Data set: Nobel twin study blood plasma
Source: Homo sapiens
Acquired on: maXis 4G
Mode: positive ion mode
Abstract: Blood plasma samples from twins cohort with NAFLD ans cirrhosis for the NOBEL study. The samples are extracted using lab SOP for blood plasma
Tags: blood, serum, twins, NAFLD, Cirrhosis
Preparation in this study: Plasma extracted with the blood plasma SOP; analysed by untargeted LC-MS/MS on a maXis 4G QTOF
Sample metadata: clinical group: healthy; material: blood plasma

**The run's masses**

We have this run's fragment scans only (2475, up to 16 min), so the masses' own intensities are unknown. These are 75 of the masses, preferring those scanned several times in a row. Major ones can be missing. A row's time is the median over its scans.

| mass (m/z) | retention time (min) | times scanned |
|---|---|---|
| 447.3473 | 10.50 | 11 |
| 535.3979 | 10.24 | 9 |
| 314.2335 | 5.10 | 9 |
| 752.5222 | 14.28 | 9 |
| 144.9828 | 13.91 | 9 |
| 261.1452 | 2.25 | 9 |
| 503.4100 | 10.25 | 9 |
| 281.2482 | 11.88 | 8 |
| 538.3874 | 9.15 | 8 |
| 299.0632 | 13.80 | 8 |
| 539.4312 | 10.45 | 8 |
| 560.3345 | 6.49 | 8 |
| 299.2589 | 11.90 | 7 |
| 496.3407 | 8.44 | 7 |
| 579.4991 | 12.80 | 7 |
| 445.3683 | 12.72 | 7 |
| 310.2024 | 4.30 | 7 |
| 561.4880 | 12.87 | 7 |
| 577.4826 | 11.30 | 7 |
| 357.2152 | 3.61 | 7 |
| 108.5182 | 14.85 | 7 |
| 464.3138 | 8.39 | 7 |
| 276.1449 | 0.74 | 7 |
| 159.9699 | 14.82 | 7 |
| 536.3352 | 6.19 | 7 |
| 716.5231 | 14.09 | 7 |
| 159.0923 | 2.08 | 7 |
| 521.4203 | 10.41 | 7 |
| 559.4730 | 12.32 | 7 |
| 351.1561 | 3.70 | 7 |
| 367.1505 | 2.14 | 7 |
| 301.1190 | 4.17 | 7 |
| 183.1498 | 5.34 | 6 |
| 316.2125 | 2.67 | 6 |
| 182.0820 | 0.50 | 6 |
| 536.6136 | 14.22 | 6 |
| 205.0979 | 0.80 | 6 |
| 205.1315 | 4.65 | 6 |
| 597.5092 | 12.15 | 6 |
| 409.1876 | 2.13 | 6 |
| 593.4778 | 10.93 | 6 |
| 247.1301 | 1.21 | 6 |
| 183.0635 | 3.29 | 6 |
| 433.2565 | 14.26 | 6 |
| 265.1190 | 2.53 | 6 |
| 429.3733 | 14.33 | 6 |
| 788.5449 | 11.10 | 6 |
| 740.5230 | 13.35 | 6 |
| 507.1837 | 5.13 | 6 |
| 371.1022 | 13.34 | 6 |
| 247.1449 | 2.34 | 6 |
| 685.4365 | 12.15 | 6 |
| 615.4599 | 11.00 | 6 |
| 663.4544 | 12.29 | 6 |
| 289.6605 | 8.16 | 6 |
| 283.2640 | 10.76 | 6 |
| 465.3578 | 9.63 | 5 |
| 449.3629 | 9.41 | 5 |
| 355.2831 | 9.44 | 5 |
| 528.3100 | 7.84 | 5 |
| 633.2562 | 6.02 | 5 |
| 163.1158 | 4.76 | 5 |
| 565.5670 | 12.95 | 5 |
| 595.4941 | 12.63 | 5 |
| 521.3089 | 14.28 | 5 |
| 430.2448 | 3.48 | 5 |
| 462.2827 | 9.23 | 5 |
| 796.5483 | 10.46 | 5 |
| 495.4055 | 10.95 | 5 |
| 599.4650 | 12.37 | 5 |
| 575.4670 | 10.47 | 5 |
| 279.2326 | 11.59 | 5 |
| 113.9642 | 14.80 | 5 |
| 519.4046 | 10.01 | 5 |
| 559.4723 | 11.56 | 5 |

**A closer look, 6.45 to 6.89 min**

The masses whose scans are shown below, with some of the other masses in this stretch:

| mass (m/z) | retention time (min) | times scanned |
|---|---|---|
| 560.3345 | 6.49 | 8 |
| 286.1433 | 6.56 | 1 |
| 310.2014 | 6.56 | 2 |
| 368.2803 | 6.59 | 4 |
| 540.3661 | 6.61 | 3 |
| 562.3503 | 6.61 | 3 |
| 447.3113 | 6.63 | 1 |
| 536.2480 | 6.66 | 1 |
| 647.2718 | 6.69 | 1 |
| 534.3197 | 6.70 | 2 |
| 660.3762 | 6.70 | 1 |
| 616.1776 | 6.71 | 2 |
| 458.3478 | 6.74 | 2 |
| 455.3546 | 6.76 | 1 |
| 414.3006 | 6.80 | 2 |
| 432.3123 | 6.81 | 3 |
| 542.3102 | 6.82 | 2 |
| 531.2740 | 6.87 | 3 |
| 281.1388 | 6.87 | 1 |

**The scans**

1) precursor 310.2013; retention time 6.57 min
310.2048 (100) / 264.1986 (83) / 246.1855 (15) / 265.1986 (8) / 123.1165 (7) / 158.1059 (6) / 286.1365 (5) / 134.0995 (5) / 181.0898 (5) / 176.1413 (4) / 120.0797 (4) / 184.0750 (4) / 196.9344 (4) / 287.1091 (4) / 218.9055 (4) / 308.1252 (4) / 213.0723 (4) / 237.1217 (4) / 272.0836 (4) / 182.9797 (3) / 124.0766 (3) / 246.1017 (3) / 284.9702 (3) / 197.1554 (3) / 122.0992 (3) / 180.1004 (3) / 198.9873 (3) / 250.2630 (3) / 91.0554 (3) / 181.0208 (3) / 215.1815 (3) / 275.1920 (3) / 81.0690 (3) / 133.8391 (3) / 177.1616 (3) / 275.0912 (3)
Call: Ion formula probably C17H28NO4+. (p = 0.78).
Fragment ions:
  m/z 123.1165 C9H15+
  m/z 124.0766 C7H10NO+
  m/z 246.1855 C16H24NO+ (CH2O2 + H2O lost)
  m/z 264.1986 C16H26NO2+ (CH2O2 lost)
  m/z 310.2048 precursor

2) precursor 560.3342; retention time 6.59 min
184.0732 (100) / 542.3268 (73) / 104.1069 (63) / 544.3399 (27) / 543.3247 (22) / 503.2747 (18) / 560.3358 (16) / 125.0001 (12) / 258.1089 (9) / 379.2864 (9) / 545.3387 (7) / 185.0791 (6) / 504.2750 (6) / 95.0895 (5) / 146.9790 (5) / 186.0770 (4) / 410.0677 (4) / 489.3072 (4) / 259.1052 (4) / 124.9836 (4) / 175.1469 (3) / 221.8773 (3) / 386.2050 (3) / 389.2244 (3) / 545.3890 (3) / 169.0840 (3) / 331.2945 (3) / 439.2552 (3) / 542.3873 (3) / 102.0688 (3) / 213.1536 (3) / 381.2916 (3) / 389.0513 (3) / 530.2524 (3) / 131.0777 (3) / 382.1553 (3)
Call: Probably LPC 20:4;O, C28H50NO8P, as [M+H]+. (p = 0.77).
Fragment ions:
  m/z 104.1069 C5H14NO+
  m/z 125.0001 C2H6O4P+
  m/z 184.0732 C5H15NO4P+
  m/z 379.2864 C23H39O4+
  m/z 504.2750 C24H43NO8P+ (C4H8 lost)
  m/z 542.3268 C28H49NO7P+ (H2O lost)
  m/z 560.3358 precursor

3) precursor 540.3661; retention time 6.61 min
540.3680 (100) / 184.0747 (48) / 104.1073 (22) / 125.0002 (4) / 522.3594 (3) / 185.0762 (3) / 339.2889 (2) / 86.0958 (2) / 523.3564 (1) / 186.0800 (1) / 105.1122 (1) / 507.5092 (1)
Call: C26H55NO8P+; most likely C26H54NO8P as [M+H]+. No structure assigned. (p = 0.91). Likely class: Glycerophospholipids.
Fragment ions:
  m/z 104.1073 C5H14NO+
  m/z 125.0002 C2H6O4P+
  m/z 184.0747 C5H15NO4P+
  m/z 522.3594 C26H53NO7P+ (H2O lost)

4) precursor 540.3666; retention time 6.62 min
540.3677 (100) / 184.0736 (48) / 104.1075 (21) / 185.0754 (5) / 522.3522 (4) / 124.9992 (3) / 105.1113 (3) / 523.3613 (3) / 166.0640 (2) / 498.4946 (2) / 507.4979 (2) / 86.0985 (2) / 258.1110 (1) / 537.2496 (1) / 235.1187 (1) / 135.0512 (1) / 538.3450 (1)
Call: Ion formula C26H55NO8P+; adduct and structure open. This scan alone may not settle the call. (p = 0.96).
Fragment ions:
  m/z 104.1075 C5H14NO+
  m/z 166.0640 C5H13NO3P+
  m/z 184.0736 C5H15NO4P+
  m/z 540.3677 precursor

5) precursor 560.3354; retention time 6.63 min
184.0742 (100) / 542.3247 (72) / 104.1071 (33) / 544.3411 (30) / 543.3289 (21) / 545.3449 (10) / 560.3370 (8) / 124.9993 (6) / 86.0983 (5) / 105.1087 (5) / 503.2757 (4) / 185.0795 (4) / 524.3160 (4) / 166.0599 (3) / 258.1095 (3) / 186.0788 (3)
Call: Probably LPC 20:4;O, C28H50NO8P, as [M+H]+. (p = 0.80).
Fragment ions:
  m/z 104.1071 C5H14NO+
  m/z 184.0742 C5H15NO4P+
  m/z 542.3247 C28H49NO7P+ (H2O lost)
  m/z 560.3370 precursor

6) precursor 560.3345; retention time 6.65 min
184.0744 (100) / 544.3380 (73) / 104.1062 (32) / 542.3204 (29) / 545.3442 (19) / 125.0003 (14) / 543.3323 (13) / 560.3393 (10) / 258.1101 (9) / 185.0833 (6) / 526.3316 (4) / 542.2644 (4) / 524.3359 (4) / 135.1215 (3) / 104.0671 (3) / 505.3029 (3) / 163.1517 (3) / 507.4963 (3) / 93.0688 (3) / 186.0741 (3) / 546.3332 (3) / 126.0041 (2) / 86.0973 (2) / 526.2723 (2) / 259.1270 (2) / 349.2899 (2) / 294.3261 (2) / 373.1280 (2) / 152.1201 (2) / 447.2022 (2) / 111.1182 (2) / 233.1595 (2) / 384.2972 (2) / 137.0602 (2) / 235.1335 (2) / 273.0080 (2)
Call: Ion formula probably C28H51NO8P+. This scan alone may not settle the call.

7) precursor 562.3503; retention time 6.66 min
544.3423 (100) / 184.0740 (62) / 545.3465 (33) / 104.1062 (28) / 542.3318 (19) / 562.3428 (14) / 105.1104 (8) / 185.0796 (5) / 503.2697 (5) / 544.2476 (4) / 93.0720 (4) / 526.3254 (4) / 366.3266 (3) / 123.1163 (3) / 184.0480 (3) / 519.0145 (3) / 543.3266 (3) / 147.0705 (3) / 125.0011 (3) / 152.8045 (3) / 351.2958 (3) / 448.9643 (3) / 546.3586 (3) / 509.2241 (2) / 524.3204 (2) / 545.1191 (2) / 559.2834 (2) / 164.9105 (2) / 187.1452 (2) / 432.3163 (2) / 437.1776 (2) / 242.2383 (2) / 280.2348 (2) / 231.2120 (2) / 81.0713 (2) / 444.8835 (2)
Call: Appears at about the same time as scan 3, and together they fit one molecule, C26H54NO8P, as [M+H]+ there and [M+Na]+ here. From this scan alone: Tentatively the lipid PC 20:2 (C28H52NO8P, [M+H]+). This scan alone may not settle the call. (p = 0.69).
Fragment ions:
  m/z 184.0740 C5H15NO4P+
  m/z 544.3423 C28H51NO7P+ (H2O lost)

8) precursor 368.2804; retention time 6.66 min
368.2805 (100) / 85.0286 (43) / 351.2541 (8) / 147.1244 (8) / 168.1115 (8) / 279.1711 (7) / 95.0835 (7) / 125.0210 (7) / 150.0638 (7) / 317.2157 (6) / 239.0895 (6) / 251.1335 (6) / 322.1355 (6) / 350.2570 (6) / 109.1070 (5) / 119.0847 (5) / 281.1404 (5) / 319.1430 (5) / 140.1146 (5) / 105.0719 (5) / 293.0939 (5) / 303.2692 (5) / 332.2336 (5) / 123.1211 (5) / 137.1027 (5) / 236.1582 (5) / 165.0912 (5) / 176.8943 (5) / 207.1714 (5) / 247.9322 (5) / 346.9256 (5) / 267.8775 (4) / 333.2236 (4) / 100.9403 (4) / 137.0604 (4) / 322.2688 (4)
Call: Ion formula C21H38NO4+; adduct and structure open.

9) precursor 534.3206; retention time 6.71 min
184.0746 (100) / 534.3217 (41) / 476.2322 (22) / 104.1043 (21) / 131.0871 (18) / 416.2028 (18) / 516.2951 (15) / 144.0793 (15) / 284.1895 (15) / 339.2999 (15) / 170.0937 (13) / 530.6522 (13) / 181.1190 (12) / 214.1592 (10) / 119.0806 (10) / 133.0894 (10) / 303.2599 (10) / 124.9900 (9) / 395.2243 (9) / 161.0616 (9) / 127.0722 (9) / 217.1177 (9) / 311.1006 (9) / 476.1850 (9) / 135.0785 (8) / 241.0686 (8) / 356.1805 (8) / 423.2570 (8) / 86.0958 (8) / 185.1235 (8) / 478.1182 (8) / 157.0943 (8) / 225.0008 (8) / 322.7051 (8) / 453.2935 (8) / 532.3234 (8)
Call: Ion formula probably C26H49NO8P+. (p = 0.80). Likely class: Glycerophospholipids.
Fragment ions:
  m/z 131.0871 C10H11+
  m/z 184.0746 C5H15NO4P+
  m/z 214.1592 C15H20N+
  m/z 534.3217 precursor

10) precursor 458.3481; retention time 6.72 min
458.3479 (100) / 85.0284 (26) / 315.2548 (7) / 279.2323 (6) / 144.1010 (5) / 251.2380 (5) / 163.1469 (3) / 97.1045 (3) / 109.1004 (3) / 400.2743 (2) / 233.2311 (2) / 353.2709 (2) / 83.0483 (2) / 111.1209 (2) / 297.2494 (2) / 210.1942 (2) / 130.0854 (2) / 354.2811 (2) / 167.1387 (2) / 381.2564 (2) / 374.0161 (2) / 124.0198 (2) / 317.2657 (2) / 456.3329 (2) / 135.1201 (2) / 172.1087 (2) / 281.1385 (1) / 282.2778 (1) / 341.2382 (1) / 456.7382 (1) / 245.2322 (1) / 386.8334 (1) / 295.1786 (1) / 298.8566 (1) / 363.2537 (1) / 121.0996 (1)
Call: Ion formula probably C25H48NO6+. (p = 0.67).
Fragment ions:
  m/z 85.0284 C4H5O2+
  m/z 251.2380 C17H31O+
  m/z 279.2323 C18H31O2+
  m/z 315.2548 C18H35O4+
  m/z 353.2709 C21H37O4+
  m/z 354.2811 C24H36NO+
  m/z 363.2537 C22H35O4+
  m/z 458.3479 precursor

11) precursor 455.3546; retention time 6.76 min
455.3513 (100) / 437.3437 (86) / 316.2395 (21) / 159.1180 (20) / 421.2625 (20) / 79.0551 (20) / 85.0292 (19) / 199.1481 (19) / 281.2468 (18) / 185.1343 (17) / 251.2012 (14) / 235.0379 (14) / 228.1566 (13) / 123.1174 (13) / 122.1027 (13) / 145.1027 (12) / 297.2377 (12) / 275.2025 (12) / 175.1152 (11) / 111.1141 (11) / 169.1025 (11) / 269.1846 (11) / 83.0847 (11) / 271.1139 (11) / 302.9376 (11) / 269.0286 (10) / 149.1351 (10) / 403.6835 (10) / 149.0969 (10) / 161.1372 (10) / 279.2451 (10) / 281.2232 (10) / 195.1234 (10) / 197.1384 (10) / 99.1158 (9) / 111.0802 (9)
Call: Ion formula probably C30H47O3+.

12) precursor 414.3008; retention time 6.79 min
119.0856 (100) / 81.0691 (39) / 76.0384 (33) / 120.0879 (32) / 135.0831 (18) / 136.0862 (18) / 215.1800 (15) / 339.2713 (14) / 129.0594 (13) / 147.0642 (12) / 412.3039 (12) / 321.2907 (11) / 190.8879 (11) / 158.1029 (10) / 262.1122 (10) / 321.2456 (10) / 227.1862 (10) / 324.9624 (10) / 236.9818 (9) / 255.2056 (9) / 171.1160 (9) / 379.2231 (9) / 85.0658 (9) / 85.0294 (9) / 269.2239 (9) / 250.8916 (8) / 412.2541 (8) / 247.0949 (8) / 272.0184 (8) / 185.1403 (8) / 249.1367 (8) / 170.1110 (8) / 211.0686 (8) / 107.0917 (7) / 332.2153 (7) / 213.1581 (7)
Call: Ion formula probably C26H40NO3+.

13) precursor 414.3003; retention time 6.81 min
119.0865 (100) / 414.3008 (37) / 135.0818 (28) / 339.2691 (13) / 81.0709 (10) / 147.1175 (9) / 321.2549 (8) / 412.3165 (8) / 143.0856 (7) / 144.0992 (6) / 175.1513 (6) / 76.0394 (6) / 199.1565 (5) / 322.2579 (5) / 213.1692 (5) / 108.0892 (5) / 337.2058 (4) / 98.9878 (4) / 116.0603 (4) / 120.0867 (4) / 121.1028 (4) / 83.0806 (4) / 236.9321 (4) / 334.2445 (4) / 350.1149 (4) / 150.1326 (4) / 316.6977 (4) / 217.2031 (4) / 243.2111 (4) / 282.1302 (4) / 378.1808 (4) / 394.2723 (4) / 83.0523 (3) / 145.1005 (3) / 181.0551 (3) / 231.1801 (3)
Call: Ion formula C26H40NO3+; adduct and structure open. (p = 0.97).
Fragment ions:
  m/z 76.0394 C2H6NO2+
  m/z 81.0709 C6H9+
  m/z 119.0865 C9H11+
  m/z 135.0818 C9H11O+
  m/z 143.0856 C11H11+
  m/z 147.1175 C11H15+
  m/z 339.2691 C24H35O+ (C2H5NO2 lost)
  m/z 414.3008 precursor

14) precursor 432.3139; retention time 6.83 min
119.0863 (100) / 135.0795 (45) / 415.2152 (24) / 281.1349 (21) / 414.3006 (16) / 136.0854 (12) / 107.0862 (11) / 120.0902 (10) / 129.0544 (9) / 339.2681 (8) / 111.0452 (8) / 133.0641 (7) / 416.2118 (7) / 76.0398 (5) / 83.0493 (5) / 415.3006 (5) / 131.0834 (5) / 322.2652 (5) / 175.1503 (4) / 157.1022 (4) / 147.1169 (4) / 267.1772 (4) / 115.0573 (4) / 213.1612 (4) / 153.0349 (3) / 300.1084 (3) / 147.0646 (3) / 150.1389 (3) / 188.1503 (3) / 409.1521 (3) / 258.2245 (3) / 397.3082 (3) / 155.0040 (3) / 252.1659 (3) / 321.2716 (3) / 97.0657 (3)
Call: Ion formula probably C26H42NO4+. (p = 0.86).
Fragment ions:
  m/z 76.0398 C2H6NO2+
  m/z 83.0493 C5H7O+
  m/z 107.0862 C8H11+
  m/z 111.0452 C6H7O2+
  m/z 119.0863 C9H11+
  m/z 129.0544 C6H9O3+
  m/z 147.1169 C11H15+
  m/z 157.1022 C12H13+
  m/z 339.2681 C24H35O+ (C2H7NO3 lost)
  m/z 414.3006 C26H40NO3+ (H2O lost)

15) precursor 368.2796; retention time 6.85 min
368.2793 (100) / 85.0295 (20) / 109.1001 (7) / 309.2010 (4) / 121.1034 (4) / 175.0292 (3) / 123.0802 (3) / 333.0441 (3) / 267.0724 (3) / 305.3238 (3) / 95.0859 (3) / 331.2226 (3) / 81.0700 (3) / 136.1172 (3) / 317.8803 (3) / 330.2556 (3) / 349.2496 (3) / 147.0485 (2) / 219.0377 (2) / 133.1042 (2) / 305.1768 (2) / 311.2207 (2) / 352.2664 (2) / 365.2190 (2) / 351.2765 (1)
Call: Ion formula probably C21H38NO4+.

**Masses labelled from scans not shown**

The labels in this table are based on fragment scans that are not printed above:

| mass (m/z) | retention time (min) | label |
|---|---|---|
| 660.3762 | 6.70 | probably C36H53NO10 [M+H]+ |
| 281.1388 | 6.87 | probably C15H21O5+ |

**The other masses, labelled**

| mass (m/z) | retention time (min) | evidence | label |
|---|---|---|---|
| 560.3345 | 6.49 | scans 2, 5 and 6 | likely LPC 20:4;O, C28H50NO8P [M+H]+ |
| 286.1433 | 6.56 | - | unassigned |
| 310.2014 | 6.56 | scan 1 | tentatively C17H28NO4+ |
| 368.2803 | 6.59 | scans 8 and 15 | probably C21H38NO4+ |
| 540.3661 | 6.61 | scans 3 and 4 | probably C26H54NO8P [M+H]+ |
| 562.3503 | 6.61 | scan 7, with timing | tentatively PC 20:2, C28H52NO8P [M+H]+, though it may just be [M+Na]+ of the molecule that gives 540.3661 (C26H54NO8P) |
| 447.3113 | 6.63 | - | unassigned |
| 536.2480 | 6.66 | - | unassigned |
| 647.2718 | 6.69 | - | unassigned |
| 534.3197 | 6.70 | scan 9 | tentatively C26H49NO8P+ |
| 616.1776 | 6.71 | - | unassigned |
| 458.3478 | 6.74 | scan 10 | tentatively C25H48NO6+ |
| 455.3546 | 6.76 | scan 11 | tentatively C30H47O3+ |
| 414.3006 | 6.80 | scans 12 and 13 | tentatively C26H40NO3+ |
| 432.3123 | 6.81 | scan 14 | tentatively C26H42NO4+ |
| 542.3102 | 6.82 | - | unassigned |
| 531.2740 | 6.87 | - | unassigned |